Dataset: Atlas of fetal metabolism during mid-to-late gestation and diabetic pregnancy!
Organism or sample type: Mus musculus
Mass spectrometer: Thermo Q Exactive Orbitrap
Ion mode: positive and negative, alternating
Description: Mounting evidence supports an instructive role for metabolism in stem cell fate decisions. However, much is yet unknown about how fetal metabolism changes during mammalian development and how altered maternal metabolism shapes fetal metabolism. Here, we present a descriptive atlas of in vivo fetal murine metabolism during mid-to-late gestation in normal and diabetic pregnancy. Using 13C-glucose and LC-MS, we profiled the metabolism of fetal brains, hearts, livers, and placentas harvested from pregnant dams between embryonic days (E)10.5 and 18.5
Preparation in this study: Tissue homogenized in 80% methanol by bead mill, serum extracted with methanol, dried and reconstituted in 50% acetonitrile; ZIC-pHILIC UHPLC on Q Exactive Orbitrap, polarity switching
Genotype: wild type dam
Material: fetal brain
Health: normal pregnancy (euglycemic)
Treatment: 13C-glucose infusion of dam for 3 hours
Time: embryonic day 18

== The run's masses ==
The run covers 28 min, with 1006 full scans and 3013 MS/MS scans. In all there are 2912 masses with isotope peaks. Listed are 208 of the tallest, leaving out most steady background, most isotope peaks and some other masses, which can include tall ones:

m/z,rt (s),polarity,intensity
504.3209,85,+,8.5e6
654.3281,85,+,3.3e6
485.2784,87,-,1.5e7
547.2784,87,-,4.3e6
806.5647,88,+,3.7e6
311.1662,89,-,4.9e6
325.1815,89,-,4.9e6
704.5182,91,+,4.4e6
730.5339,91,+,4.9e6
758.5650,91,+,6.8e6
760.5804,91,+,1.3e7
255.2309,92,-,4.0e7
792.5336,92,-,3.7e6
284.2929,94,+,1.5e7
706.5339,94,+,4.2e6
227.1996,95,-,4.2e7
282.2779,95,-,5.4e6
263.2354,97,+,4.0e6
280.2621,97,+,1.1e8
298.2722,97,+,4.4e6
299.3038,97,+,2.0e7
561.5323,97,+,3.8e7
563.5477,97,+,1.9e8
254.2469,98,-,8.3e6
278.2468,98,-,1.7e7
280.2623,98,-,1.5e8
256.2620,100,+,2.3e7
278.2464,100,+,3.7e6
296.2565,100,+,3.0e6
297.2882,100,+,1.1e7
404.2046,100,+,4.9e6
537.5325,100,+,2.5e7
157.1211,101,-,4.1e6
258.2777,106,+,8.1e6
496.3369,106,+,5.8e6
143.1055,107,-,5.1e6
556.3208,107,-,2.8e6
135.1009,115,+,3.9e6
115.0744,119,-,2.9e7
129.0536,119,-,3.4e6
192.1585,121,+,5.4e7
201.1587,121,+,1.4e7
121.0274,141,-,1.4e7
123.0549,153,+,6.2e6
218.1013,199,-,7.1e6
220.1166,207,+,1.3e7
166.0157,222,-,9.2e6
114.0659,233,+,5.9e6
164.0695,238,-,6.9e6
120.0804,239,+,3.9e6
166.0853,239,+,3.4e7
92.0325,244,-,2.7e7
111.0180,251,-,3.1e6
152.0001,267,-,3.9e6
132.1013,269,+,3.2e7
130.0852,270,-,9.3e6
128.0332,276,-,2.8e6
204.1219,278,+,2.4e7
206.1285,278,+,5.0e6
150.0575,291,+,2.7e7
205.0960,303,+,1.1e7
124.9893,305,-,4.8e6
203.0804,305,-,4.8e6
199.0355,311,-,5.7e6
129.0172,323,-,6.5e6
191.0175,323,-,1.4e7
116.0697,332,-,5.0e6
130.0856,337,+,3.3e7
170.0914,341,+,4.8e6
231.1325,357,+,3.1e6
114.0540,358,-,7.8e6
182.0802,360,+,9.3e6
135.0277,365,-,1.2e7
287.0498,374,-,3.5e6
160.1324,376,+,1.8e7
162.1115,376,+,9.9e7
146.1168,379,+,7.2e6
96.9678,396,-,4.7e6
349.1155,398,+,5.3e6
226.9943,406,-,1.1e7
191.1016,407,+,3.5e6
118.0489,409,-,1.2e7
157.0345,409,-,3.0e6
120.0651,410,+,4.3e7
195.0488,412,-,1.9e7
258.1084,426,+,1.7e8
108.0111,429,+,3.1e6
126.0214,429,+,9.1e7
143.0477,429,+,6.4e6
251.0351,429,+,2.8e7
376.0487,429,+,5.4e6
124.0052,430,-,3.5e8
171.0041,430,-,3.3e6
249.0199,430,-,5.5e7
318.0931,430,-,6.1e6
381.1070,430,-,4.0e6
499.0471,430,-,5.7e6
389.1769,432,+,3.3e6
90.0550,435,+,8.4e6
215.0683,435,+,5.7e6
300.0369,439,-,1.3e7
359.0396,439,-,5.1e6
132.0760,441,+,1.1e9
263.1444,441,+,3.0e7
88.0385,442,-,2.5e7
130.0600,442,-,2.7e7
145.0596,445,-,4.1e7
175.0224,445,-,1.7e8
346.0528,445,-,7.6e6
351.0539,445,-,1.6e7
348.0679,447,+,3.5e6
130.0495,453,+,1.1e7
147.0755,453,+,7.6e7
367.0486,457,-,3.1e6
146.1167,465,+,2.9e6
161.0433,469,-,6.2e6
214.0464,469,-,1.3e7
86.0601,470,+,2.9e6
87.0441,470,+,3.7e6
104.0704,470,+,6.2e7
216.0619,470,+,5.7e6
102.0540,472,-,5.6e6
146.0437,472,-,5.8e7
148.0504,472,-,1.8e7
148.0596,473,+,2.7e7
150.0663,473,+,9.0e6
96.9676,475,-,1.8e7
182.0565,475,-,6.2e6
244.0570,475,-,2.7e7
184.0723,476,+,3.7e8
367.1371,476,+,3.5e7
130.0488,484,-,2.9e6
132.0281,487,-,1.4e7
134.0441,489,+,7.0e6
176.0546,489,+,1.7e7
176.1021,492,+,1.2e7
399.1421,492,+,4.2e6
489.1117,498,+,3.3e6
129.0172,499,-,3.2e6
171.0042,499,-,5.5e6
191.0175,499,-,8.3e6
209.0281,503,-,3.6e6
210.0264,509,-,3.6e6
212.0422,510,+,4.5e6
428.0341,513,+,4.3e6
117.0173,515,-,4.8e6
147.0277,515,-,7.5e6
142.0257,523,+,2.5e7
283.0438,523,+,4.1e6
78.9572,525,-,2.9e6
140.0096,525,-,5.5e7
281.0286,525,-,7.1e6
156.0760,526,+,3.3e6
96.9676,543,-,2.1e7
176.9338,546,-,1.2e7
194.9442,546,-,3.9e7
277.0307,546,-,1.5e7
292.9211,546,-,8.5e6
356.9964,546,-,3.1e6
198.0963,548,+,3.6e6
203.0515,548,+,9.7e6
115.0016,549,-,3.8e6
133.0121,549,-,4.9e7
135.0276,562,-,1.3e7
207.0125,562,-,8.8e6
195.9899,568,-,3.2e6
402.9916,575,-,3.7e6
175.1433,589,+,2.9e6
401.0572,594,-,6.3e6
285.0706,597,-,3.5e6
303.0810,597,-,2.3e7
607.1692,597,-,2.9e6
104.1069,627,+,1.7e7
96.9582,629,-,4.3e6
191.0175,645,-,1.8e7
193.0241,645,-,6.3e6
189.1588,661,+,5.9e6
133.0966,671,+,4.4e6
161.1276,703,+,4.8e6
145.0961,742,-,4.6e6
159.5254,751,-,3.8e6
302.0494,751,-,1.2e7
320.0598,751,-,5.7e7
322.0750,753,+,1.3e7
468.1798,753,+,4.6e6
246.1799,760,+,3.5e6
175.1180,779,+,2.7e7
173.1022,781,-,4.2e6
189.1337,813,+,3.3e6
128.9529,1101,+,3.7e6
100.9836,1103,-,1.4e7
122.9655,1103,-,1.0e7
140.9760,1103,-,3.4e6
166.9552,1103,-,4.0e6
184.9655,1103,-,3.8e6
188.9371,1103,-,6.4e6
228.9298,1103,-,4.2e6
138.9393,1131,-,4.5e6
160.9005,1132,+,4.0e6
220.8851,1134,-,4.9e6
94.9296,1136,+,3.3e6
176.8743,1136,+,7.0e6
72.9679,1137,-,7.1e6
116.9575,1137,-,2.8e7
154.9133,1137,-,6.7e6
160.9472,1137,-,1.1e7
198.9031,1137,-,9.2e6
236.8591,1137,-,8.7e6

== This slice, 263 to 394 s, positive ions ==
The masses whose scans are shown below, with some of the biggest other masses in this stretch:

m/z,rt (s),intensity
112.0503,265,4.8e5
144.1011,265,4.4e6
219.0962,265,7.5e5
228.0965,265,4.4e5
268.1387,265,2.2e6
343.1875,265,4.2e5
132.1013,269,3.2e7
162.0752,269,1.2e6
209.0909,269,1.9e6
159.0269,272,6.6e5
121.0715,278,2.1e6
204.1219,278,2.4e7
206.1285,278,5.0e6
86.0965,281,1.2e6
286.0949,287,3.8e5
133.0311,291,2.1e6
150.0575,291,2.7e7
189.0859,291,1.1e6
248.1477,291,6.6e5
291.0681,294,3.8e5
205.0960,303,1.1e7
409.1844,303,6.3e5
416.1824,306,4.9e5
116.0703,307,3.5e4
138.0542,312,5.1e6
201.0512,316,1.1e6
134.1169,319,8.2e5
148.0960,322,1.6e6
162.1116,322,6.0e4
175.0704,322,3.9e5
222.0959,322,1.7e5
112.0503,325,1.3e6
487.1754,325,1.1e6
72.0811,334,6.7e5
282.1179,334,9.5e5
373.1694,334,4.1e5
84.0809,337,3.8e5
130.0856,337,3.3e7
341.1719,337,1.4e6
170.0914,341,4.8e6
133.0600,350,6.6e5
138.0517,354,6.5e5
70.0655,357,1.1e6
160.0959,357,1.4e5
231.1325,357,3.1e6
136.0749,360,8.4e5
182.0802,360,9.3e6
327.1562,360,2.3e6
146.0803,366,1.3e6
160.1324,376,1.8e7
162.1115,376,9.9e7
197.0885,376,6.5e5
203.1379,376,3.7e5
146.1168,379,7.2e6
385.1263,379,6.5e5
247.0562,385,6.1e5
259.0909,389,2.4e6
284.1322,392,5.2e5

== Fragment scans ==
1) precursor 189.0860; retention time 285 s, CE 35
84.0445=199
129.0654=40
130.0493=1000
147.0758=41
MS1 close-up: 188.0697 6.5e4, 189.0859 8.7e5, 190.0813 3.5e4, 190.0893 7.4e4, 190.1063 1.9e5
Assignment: [M+H]+ of Aceglutamide (C7H12N2O4); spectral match. NC(=O)CCC(NC(C)=O)C(=O)O. Class: Organic acids and derivatives / Carboxylic acids and derivatives.
Peak assignments: 147.0758 C5H11N2O3+ loss of C2H2O; 130.0493 C5H8NO3+ loss of C2H5NO; 129.0654 C5H9N2O2+ loss of C2H4O2; 84.0445 C4H6NO+

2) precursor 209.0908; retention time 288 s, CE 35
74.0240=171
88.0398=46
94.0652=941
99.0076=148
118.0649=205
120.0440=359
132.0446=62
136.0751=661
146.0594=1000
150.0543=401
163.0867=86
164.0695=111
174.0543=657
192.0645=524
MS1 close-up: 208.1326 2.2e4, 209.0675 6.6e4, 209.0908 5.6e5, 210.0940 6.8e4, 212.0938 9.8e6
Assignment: [M+H]+ of Kynurenine (C10H12N2O3); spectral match. Nc1ccccc1C(=O)CC(N)C(=O)O. Compound class: Organooxygen compounds.
Peak assignments: 192.0645 C10H10NO3+ loss of NH3; 174.0543 C10H8NO2+ loss of H2O + NH3; 164.0695 C9H10NO2+ loss of CH3NO; 163.0867 C9H11N2O+ loss of CH2O2; 150.0543 C8H8NO2+ loss of C2H5NO; 146.0594 C9H8NO+ loss of CH5NO2; 136.0751 C8H10NO+ loss of C2H3NO2; 132.0446 C8H6NO+ loss of C2H7NO2; 120.0440 C7H6NO+ loss of C3H7NO2; 118.0649 C8H8N+ loss of C2H5NO3; 99.0076 C4H3O3+; 94.0652 C6H8N+; 88.0398 C3H6NO2+; 74.0240 C2H4NO2+

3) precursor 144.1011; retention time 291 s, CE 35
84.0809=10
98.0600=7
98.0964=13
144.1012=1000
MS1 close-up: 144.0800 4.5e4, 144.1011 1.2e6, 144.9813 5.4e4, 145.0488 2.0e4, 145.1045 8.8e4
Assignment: The ion is C7H14NO2+. Confidence 1.00.
Peak assignments: 144.1012 precursor; 98.0964 C6H12N+ loss of CH2O2; 98.0600 C5H8NO+ loss of C2H6O; 84.0809 C5H10N+ loss of C2H4O2

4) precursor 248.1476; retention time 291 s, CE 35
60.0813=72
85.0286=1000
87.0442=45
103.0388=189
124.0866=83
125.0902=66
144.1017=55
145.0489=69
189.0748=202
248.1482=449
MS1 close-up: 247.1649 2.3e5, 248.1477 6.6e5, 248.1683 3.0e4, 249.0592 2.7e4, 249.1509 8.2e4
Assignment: Lipid CAR 4:0;O (C11H21NO5, [M+H]+), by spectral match. Class: acylcarnitine.
Peak assignments: 248.1482 precursor; 189.0748 C8H13O5+ loss of C3H9N; 144.1017 C7H14NO2+; 103.0388 C4H7O3+; 85.0286 C4H5O2+; 60.0813 C3H10N+

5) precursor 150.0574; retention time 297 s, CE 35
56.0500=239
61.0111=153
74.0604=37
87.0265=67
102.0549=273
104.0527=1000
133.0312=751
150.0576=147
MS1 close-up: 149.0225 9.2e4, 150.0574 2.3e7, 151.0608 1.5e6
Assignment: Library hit: Methionine; C5H11NO2S; [M+H]+; CSCCC(N)C(=O)O. Compound class: Organic acids and derivatives > Carboxylic acids and derivatives.
Peak assignments: 150.0576 precursor; 133.0312 C5H9O2S+ loss of NH3; 104.0527 C4H10NS+ loss of CH2O2; 102.0549 C4H8NO2+ loss of CH4S; 87.0265 C4H7S+ loss of CH5NO2; 74.0604 C3H8NO+ loss of C2H4OS; 61.0111 C2H5S+ loss of C3H7NO2; 56.0500 C3H6N+ loss of C2H6O2S

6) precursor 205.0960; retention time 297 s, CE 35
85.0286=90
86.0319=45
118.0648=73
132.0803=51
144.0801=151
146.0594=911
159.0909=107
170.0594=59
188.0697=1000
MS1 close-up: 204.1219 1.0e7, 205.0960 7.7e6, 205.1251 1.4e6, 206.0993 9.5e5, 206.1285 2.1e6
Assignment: Neutral formula C11H12N2O2 ([M+H]+); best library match Tryptophan, SMILES NC(Cc1c[nH]c2ccccc12)C(=O)O. Could also be O=C(O)CNCc1c[nH]c2ccccc12. Class: Indoles and derivatives.
Peak assignments: 188.0697 C11H10NO2+ loss of NH3; 170.0594 C11H8NO+ loss of H2O + NH3; 159.0909 C10H11N2+ loss of CH2O2; 146.0594 C9H8NO+ loss of C2H5NO; 144.0801 C10H10N+ loss of CH3NO2; 132.0803 C9H10N+ loss of C2H3NO2; 118.0648 C8H8N+ loss of C3H5NO2

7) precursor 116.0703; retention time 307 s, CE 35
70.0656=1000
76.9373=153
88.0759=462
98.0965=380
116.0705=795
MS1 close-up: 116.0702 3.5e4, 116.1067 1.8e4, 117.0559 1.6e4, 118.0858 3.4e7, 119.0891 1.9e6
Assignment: The ion is C5H10NO2+. Confidence 1.00. Likely class: Carboxylic acids and derivatives.
Possible structures for C5H9NO2 [M+H]+ (probability): Proline, O=C(O)C1CCCN1: 0.22; none of these: 0.78
Peak assignments: 116.0705 precursor; 88.0759 C4H10NO+ loss of CO; 70.0656 C4H8N+ loss of CH2O2

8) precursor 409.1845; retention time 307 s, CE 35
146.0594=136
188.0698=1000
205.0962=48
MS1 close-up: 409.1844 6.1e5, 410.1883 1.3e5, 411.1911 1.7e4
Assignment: Comes out with scan 6, and the two masses fit one molecule, C11H12N2O2, as [M+H]+ there and [2M+H]+ here. The ion is then C22H25N4O4+.
Peak assignments: 205.0962 C11H13N2O2+; 188.0698 C11H10NO2+; 146.0594 C9H8NO+

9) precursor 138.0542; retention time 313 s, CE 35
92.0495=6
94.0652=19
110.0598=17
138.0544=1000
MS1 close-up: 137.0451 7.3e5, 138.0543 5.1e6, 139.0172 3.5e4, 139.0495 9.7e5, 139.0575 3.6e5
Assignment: The ion is C7H8NO2+. Confidence 1.00. Likely class: Pyridines and derivatives.
Peak assignments: 138.0544 precursor; 110.0598 C6H8NO+ loss of CO; 94.0652 C6H8N+ loss of CO2; 92.0495 C6H6N+ loss of CH2O2

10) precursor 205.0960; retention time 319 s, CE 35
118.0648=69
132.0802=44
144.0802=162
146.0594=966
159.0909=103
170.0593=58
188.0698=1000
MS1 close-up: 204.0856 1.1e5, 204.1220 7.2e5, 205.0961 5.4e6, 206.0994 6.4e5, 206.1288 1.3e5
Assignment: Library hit: Tryptophan; C11H12N2O2; [M+H]+; NC(Cc1c[nH]c2ccccc12)C(=O)O. Ambiguous: O=C(O)CNCc1c[nH]c2ccccc12 fits too. Compound class: Organoheterocyclic compounds > Indoles and derivatives.
Peak assignments: 188.0698 C11H10NO2+ loss of NH3; 170.0593 C11H8NO+ loss of H2O + NH3; 159.0909 C10H11N2+ loss of CH2O2; 146.0594 C9H8NO+ loss of C2H5NO; 144.0802 C10H10N+ loss of CH3NO2; 132.0802 C9H10N+ loss of C2H3NO2; 118.0648 C8H8N+ loss of C3H5NO2

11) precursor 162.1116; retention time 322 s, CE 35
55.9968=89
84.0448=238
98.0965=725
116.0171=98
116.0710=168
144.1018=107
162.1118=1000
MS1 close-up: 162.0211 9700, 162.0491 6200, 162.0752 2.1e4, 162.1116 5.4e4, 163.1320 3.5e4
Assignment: The ion is C7H16NO3+. Confidence 1.00. Likely class: Carboxylic acids and derivatives.
Peak assignments: 162.1118 precursor; 144.1018 C7H14NO2+ loss of H2O; 116.0710 C5H10NO2+ loss of C2H6O; 98.0965 C6H12N+ loss of CH2O2 + H2O; 84.0448 C4H6NO+

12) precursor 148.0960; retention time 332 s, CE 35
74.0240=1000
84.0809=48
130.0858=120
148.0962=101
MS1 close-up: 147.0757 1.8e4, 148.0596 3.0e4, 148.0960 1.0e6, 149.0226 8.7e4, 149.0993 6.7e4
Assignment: Tentative: Hydroxyisoleucine (C6H13NO3, [M+H]+), CC(O)C(C)C(N)C(=O)O, or a close isomer. Class: Organic acids and derivatives > Carboxylic acids and derivatives.
Peak assignments: 148.0962 precursor; 130.0858 C6H12NO2+ loss of H2O; 84.0809 C5H10N+ loss of CH2O2 + H2O; 74.0240 C2H4NO2+ loss of C4H10O

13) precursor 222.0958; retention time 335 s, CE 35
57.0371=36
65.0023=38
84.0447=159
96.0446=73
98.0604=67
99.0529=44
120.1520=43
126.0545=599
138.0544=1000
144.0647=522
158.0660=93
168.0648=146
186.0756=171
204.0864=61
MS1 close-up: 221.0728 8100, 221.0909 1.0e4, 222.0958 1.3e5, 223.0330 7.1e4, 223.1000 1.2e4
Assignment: Putatively N-acetylglucosamine (C8H15NO6, [M+H]+): CC(O)=NC1C(O)OC(CO)C(O)C1O The spectrum does not separate it from N-Acetyl-D-Mannosamine (CC(O)=NC(C=O)C(O)C(O)C(O)CO). Belongs to Organic oxygen compounds > Organooxygen compounds.
Peak assignments: 204.0864 C8H14NO5+ loss of H2O; 186.0756 C8H12NO4+ loss of 2 H2O; 168.0648 C8H10NO3+ loss of 3 H2O; 144.0647 C6H10NO3+ loss of C2H6O3; 138.0544 C7H8NO2+; 126.0545 C6H8NO2+; 98.0604 C5H8NO+; 96.0446 C5H6NO+; 84.0447 C4H6NO+

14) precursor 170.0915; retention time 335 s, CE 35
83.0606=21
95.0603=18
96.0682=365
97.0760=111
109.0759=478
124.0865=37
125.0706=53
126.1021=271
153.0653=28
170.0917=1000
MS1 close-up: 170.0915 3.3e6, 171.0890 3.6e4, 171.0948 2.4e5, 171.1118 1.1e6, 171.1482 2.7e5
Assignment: Level 2: 3-methylhistidine | C7H11N3O2 | [M+H]+ | Cn1cncc1CC(N)C(=O)O The isomer 1-Methyl-L-histidine (Cn1cnc(CC(N)C(=O)O)c1) fits about as well. Class: Organic acids and derivatives > Carboxylic acids and derivatives.
Peak assignments: 170.0917 precursor; 153.0653 C7H9N2O2+ loss of NH3; 126.1021 C6H12N3+ loss of CO2; 125.0706 C6H9N2O+ loss of CH3NO; 124.0865 C6H10N3+ loss of CH2O2; 109.0759 C6H9N2+ loss of CH3NO2; 97.0760 C5H9N2+ loss of C2H3NO2; 95.0603 C5H7N2+ loss of C2H5NO2; 83.0606 C4H7N2+ loss of C3H5NO2

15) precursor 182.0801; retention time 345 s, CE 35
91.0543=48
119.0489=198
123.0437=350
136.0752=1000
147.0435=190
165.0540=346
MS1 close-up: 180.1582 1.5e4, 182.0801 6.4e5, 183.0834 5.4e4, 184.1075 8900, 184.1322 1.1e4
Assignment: Neutral formula C9H11NO3 ([M+H]+); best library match Tyrosine, SMILES NC(Cc1ccc(O)cc1)C(=O)O. Compound class: Organic acids and derivatives / Carboxylic acids and derivatives.
Peak assignments: 165.0540 C9H9O3+ loss of NH3; 147.0435 C9H7O2+ loss of H2O + NH3; 136.0752 C8H10NO+ loss of CH2O2; 123.0437 C7H7O2+ loss of C2H5NO; 119.0489 C8H7O+ loss of CH5NO2; 91.0543 C7H7+ loss of C2H5NO3

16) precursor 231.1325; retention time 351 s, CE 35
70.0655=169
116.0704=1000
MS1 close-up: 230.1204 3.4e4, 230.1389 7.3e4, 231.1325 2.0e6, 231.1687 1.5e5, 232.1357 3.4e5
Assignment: The ion is C10H19N2O4+. Confidence 1.00. Likely class: Carboxylic acids and derivatives.
Peak assignments: 116.0704 C5H10NO2+; 70.0655 C4H8N+

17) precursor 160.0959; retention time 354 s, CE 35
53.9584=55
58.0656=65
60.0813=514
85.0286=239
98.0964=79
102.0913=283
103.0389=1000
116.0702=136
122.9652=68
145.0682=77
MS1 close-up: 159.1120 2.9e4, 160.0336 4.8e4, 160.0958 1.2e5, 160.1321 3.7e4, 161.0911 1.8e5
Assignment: The ion is C7H14NO3+. Confidence 0.99.
Possible structures (probability): C[N+](C)(C)CC(O)C(=O)C=O as [M]+ (in silico): 0.22; 3-Dehydrocarnitine, C[N+](C)(C)CC(=O)CC(=O)O as [M+H]+: 0.03; none of these: 0.75
Peak assignments: 116.0702 C5H10NO2+ loss of C2H4O; 103.0389 C4H7O3+ loss of C3H7N; 102.0913 C5H12NO+ loss of C2H2O2; 98.0964 C6H12N+ loss of CH2O3; 85.0286 C4H5O2+ loss of C3H9NO; 60.0813 C3H10N+; 58.0656 C3H8N+

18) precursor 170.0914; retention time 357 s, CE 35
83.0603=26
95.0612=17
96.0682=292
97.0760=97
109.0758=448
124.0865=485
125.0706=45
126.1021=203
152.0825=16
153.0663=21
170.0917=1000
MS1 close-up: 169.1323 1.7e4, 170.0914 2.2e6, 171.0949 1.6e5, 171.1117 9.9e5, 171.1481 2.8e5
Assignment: [M+H]+, C7H11N3O2, Cn1cncc1CC(N)C(=O)O, 3-methylhistidine [level 2] The spectrum does not separate it from 1-Methyl-L-histidine (Cn1cnc(CC(N)C(=O)O)c1). Belongs to Carboxylic acids and derivatives.
Peak assignments: 170.0917 precursor; 153.0663 C7H9N2O2+ loss of NH3; 126.1021 C6H12N3+ loss of CO2; 125.0706 C6H9N2O+ loss of CH3NO; 124.0865 C6H10N3+ loss of CH2O2; 109.0758 C6H9N2+ loss of CH3NO2; 97.0760 C5H9N2+ loss of C2H3NO2; 83.0603 C4H7N2+ loss of C3H5NO2

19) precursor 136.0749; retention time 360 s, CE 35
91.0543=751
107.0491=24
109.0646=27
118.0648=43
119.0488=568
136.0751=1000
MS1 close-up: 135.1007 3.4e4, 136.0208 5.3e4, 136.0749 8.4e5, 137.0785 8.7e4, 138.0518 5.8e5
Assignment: This mass peaks at the same time as that of scan 15, whose fragments include this mass, so it may be a piece formed before the scan. Without that clue: The ion is C8H10NO+. Confidence 1.00.
Peak assignments: 136.0751 precursor; 119.0488 C8H7O+ loss of NH3; 118.0648 C8H8N+ loss of H2O; 91.0543 C7H7+ loss of CH3NO

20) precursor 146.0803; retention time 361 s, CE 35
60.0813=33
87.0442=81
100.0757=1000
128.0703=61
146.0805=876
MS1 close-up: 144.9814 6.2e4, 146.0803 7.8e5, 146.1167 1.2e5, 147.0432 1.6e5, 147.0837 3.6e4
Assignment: C6H12NO3+; most likely C6H11NO3 as [M+H]+. No structure assigned. Confidence 0.95. Likely class: Carboxylic acids and derivatives.
Possible structures for C6H11NO3 [M+H]+ (probability): CN1CC(O)CC1C(=O)O: 0.30; O=C(O)C1CCC(O)CN1: 0.09; none of these: 0.61
Peak assignments: 146.0805 precursor; 128.0703 C6H10NO2+ loss of H2O; 100.0757 C5H10NO+ loss of CH2O2; 87.0442 C4H7O2+ loss of C2H5NO

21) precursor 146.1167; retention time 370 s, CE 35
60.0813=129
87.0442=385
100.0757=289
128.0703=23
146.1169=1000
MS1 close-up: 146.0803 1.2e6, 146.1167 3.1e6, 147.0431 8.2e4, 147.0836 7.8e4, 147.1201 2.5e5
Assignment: The ion is C7H16NO2+. Confidence 1.00.
Peak assignments: 146.1169 precursor; 100.0757 C5H10NO+ loss of C2H6O; 87.0442 C4H7O2+ loss of C3H9N; 60.0813 C3H10N+ loss of C4H6O2

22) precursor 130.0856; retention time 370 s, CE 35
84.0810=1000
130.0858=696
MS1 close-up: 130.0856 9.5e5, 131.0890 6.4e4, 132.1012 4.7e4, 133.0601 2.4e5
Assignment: C6H12NO2+; most likely C6H11NO2 as [M+H]+. No structure assigned. Confidence 0.96. Likely class: Carboxylic acids and derivatives.
Peak assignments: 130.0858 precursor; 84.0810 C5H10N+ loss of CH2O2

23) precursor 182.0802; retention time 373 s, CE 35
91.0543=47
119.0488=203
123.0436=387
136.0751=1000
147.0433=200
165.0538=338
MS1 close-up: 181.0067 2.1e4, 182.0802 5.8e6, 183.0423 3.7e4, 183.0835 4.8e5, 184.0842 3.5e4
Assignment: Level 2: Tyrosine | C9H11NO3 | [M+H]+ | NC(Cc1ccc(O)cc1)C(=O)O. Class: Organic acids and derivatives > Carboxylic acids and derivatives.
Peak assignments: 165.0538 C9H9O3+ loss of NH3; 147.0433 C9H7O2+ loss of H2O + NH3; 136.0751 C8H10NO+ loss of CH2O2; 123.0436 C7H7O2+ loss of C2H5NO; 119.0488 C8H7O+ loss of CH5NO2; 91.0543 C7H7+ loss of C2H5NO3

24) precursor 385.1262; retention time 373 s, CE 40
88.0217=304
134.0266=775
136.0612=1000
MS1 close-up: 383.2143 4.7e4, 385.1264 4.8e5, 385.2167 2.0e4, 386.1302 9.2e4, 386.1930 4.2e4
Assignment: S-adenosylhomocysteine, Nc1ncnc2c1ncn2C1OC(CSCCC(N)C(=O)O)C(O)C1O; C14H20N6O5S, [M+H]+. No standard was run. Confidence 0.91. Likely class: 5'-deoxyribonucleosides.
Possible structures for C14H20N6O5S [M+H]+ (probability): S-adenosylhomocysteine, Nc1ncnc2c1ncn2C1OC(CSCCC(N)C(=O)O)C(O)C1O: 0.91; none of these: 0.09
Peak assignments: 136.0612 C5H6N5+ protonated adenine; 134.0266 C4H8NO2S+; 88.0217 C3H6NS+

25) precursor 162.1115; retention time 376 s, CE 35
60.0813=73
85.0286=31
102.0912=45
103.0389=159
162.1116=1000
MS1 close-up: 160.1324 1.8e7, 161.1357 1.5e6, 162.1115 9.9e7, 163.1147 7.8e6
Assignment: The ion is C7H16NO3+. Confidence 1.00.
Peak assignments: 162.1116 precursor; 103.0389 C4H7O3+ loss of C3H9N; 102.0912 C5H12NO+ loss of C2H4O2; 85.0286 C4H5O2+; 60.0813 C3H10N+

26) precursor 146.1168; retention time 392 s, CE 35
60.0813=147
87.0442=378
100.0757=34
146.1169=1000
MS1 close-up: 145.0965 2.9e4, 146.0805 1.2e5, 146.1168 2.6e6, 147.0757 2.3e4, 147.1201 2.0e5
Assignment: The ion is C7H16NO2+. Confidence 1.00.
Peak assignments: 146.1169 precursor; 100.0757 C5H10NO+ loss of C2H6O; 87.0442 C4H7O2+ loss of C3H9N; 60.0813 C3H10N+ loss of C4H6O2

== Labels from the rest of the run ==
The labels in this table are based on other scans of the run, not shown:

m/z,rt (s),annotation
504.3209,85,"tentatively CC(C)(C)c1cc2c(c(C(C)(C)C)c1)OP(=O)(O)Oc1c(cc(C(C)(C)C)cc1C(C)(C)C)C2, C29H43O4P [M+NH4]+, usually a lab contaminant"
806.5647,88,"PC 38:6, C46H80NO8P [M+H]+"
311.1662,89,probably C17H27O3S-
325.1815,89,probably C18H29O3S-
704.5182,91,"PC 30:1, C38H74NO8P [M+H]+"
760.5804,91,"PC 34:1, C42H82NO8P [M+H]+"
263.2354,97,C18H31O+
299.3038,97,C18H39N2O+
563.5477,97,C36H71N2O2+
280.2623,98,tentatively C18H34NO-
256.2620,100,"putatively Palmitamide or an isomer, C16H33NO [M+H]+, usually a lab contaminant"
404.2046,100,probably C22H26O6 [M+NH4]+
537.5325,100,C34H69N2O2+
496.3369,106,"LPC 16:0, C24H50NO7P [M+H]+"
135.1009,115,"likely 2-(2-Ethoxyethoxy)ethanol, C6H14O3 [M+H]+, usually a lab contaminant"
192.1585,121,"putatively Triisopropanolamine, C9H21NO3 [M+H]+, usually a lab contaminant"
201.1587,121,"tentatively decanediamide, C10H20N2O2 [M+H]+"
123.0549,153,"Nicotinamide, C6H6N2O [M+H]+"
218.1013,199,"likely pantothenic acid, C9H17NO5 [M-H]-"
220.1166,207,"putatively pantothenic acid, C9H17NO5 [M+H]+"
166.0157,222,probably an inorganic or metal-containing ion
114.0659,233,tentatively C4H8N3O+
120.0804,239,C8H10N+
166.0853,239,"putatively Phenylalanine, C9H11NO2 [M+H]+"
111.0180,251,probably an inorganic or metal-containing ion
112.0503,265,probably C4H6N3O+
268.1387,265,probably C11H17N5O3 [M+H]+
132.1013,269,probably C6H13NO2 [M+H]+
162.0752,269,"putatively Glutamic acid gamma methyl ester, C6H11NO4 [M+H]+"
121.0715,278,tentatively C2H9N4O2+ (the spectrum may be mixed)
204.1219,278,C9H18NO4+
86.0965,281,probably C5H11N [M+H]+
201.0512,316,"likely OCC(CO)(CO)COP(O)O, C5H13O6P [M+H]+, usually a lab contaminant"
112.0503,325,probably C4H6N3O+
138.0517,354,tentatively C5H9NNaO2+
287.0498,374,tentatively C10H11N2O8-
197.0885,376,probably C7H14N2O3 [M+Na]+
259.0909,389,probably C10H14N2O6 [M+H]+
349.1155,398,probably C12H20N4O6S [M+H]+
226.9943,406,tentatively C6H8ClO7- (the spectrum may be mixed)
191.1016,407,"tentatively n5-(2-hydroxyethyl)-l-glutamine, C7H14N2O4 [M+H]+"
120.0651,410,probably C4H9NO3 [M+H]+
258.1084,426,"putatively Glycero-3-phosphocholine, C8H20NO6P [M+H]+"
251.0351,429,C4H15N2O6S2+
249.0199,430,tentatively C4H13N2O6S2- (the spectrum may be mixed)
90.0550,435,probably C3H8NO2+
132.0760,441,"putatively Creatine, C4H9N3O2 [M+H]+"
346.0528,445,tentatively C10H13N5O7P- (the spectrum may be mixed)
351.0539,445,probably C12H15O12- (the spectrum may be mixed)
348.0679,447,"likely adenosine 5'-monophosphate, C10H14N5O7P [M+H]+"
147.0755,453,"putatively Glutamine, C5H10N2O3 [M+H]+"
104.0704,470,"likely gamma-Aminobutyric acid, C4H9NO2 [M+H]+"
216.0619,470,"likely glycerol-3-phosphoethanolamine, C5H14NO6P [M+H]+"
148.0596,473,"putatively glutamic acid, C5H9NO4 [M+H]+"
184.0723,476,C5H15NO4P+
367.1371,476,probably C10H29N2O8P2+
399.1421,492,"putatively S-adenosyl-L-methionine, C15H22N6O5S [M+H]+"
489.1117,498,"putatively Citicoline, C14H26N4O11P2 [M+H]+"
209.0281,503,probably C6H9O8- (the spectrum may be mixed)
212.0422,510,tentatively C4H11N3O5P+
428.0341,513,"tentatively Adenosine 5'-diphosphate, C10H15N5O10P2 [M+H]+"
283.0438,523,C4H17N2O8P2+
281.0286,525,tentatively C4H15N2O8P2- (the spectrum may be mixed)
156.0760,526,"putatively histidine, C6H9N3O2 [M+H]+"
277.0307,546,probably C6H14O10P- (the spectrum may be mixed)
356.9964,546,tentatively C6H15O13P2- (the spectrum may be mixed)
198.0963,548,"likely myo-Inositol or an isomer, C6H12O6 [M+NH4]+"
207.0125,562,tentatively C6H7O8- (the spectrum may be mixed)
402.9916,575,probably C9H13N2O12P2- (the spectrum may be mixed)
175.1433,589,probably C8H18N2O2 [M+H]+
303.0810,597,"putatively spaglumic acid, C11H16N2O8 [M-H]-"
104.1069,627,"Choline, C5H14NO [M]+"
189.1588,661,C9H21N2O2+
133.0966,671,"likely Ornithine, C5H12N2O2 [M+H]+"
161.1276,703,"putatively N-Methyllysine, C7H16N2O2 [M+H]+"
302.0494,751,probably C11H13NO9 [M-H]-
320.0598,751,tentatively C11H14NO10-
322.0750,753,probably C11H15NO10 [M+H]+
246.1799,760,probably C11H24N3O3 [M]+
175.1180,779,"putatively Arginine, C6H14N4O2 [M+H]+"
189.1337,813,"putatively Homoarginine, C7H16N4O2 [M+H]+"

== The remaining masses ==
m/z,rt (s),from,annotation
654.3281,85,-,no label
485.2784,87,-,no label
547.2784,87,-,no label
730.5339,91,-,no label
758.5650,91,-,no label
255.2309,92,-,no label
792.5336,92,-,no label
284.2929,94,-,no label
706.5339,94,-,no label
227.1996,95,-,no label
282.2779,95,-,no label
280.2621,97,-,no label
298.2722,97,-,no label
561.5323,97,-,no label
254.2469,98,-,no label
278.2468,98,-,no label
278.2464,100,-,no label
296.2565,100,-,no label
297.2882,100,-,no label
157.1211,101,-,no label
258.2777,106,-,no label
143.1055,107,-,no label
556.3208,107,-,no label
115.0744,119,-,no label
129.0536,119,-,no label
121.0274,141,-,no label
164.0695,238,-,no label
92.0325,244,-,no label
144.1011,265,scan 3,C7H14NO2+
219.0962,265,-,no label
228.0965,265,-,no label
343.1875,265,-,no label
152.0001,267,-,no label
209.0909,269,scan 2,"putatively Kynurenine, C10H12N2O3 [M+H]+"
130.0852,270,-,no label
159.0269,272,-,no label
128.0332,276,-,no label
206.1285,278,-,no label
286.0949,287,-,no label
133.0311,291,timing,probably [M+H-NH3]+ of the molecule that gives 150.0575 (putatively Methionine)
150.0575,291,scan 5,"putatively Methionine, C5H11NO2S [M+H]+"
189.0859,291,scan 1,"putatively Aceglutamide, C7H12N2O4 [M+H]+"
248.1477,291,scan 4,"putatively CAR 4:0;O, C11H21NO5 [M+H]+"
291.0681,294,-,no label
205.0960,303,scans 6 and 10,"putatively Tryptophan or an isomer, C11H12N2O2 [M+H]+"
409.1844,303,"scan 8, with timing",probably [2M+H]+ of the molecule that gives 205.0960 (putatively Tryptophan or an isomer)
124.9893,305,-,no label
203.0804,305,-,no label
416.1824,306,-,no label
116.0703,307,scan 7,C5H10NO2+
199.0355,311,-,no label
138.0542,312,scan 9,C7H8NO2+
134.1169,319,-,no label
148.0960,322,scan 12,"tentatively Hydroxyisoleucine or an isomer, C6H13NO3 [M+H]+"
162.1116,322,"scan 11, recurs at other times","C7H16NO3+ (perhaps background, or a peak's tail)"
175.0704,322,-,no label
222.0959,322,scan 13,"putatively N-acetylglucosamine or an isomer, C8H15NO6 [M+H]+"
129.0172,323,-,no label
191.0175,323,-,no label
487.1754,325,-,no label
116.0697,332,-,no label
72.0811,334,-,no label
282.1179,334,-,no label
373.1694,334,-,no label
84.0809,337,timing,probably an in-source fragment of the molecule that gives 130.0856 (C6H11NO2)
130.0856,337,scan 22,probably C6H11NO2 [M+H]+
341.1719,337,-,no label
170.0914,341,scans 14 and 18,"putatively 3-methylhistidine or an isomer, C7H11N3O2 [M+H]+"
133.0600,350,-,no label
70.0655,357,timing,probably an in-source fragment of the molecule that gives 231.1325 (C10H19N2O4+)
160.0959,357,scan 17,C7H14NO3+
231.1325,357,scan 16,C10H19N2O4+
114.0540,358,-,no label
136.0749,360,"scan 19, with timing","C8H10NO+, probably an in-source fragment of the molecule that gives 182.0802 (putatively Tyrosine)"
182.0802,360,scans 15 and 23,"putatively Tyrosine, C9H11NO3 [M+H]+"
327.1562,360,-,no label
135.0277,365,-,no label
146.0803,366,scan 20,probably C6H11NO3 [M+H]+
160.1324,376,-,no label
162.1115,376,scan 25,C7H16NO3+
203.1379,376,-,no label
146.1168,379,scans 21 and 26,C7H16NO2+
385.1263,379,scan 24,"S-adenosylhomocysteine, C14H20N6O5S [M+H]+"
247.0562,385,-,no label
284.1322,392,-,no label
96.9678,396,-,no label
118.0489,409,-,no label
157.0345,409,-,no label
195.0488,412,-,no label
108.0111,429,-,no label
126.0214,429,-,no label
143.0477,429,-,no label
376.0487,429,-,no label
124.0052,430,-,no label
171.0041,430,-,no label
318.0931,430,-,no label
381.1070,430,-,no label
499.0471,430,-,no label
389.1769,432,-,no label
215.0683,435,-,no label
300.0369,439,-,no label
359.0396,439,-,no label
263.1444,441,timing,probably [2M+H]+ of the molecule that gives 132.0760 (putatively Creatine)
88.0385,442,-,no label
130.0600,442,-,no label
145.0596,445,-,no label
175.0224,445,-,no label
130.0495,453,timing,probably [M+H-NH3]+ of the molecule that gives 147.0755 (putatively Glutamine)
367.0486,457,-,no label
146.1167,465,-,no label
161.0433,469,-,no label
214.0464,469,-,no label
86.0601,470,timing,probably [M+H-H2O]+ of the molecule that gives 104.0704 (likely gamma-Aminobutyric acid)
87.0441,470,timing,probably [M+H-NH3]+ of the molecule that gives 104.0704 (likely gamma-Aminobutyric acid)
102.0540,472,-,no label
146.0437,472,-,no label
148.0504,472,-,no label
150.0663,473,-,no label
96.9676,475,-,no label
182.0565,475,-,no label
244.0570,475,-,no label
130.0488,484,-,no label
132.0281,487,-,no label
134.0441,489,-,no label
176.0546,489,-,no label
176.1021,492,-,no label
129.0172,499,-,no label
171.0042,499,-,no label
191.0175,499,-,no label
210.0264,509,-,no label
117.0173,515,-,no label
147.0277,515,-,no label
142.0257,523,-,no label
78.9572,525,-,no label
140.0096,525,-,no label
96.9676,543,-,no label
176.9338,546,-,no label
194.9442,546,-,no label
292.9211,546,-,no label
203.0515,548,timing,probably [M+Na]+ of the molecule that gives 198.0963 (likely myo-Inositol or an isomer)
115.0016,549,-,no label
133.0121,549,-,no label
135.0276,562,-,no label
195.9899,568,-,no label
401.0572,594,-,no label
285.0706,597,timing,probably [M-H-H2O]- of the molecule that gives 303.0810 (putatively spaglumic acid)
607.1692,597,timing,probably [2M-H]- of the molecule that gives 303.0810 (putatively spaglumic acid)
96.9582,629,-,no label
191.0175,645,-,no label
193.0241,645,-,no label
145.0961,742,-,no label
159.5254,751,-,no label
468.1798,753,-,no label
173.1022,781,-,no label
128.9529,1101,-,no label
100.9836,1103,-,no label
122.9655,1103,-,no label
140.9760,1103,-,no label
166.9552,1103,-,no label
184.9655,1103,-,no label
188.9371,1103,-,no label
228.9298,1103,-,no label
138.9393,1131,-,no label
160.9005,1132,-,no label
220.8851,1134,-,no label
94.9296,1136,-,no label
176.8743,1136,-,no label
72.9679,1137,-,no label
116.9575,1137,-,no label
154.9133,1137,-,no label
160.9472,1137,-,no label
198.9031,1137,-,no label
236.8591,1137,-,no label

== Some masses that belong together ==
- At 291 s, 2 masses probably come from one molecule, putatively Methionine (C5H11NO2S): 150.0575 [M+H]+ and 133.0311 [M+H-NH3]+.
- At 303 s, 2 masses probably come from one molecule, putatively Tryptophan or an isomer (C11H12N2O2): 205.0960 [M+H]+ and 409.1844 [2M+H]+.
- At 337 s, 2 masses probably come from one molecule, C6H11NO2: 130.0856 [M+H]+ and 84.0809 fragment.
- At 360 s, 2 masses probably come from one molecule, putatively Tyrosine (C9H11NO3): 182.0802 [M+H]+ and 136.0749 fragment.
- At 441 s, 2 masses probably come from one molecule, putatively Creatine (C4H9N3O2): 132.0760 [M+H]+ and 263.1444 [2M+H]+.
- At 453 s, 2 masses probably come from one molecule, putatively Glutamine (C5H10N2O3): 147.0755 [M+H]+ and 130.0495 [M+H-NH3]+.
- At 470 s, 3 masses probably come from one molecule, likely gamma-Aminobutyric acid (C4H9NO2): 104.0704 [M+H]+, 86.0601 [M+H-H2O]+ and 87.0441 [M+H-NH3]+.
- At 548 s, 2 masses probably come from one molecule, likely myo-Inositol or an isomer (C6H12O6): 198.0963 [M+NH4]+ and 203.0515 [M+Na]+.
- At 597 s, 3 masses probably come from one molecule, putatively spaglumic acid (C11H16N2O8): 303.0810 [M-H]-, 285.0706 [M-H-H2O]- and 607.1692 [2M-H]-.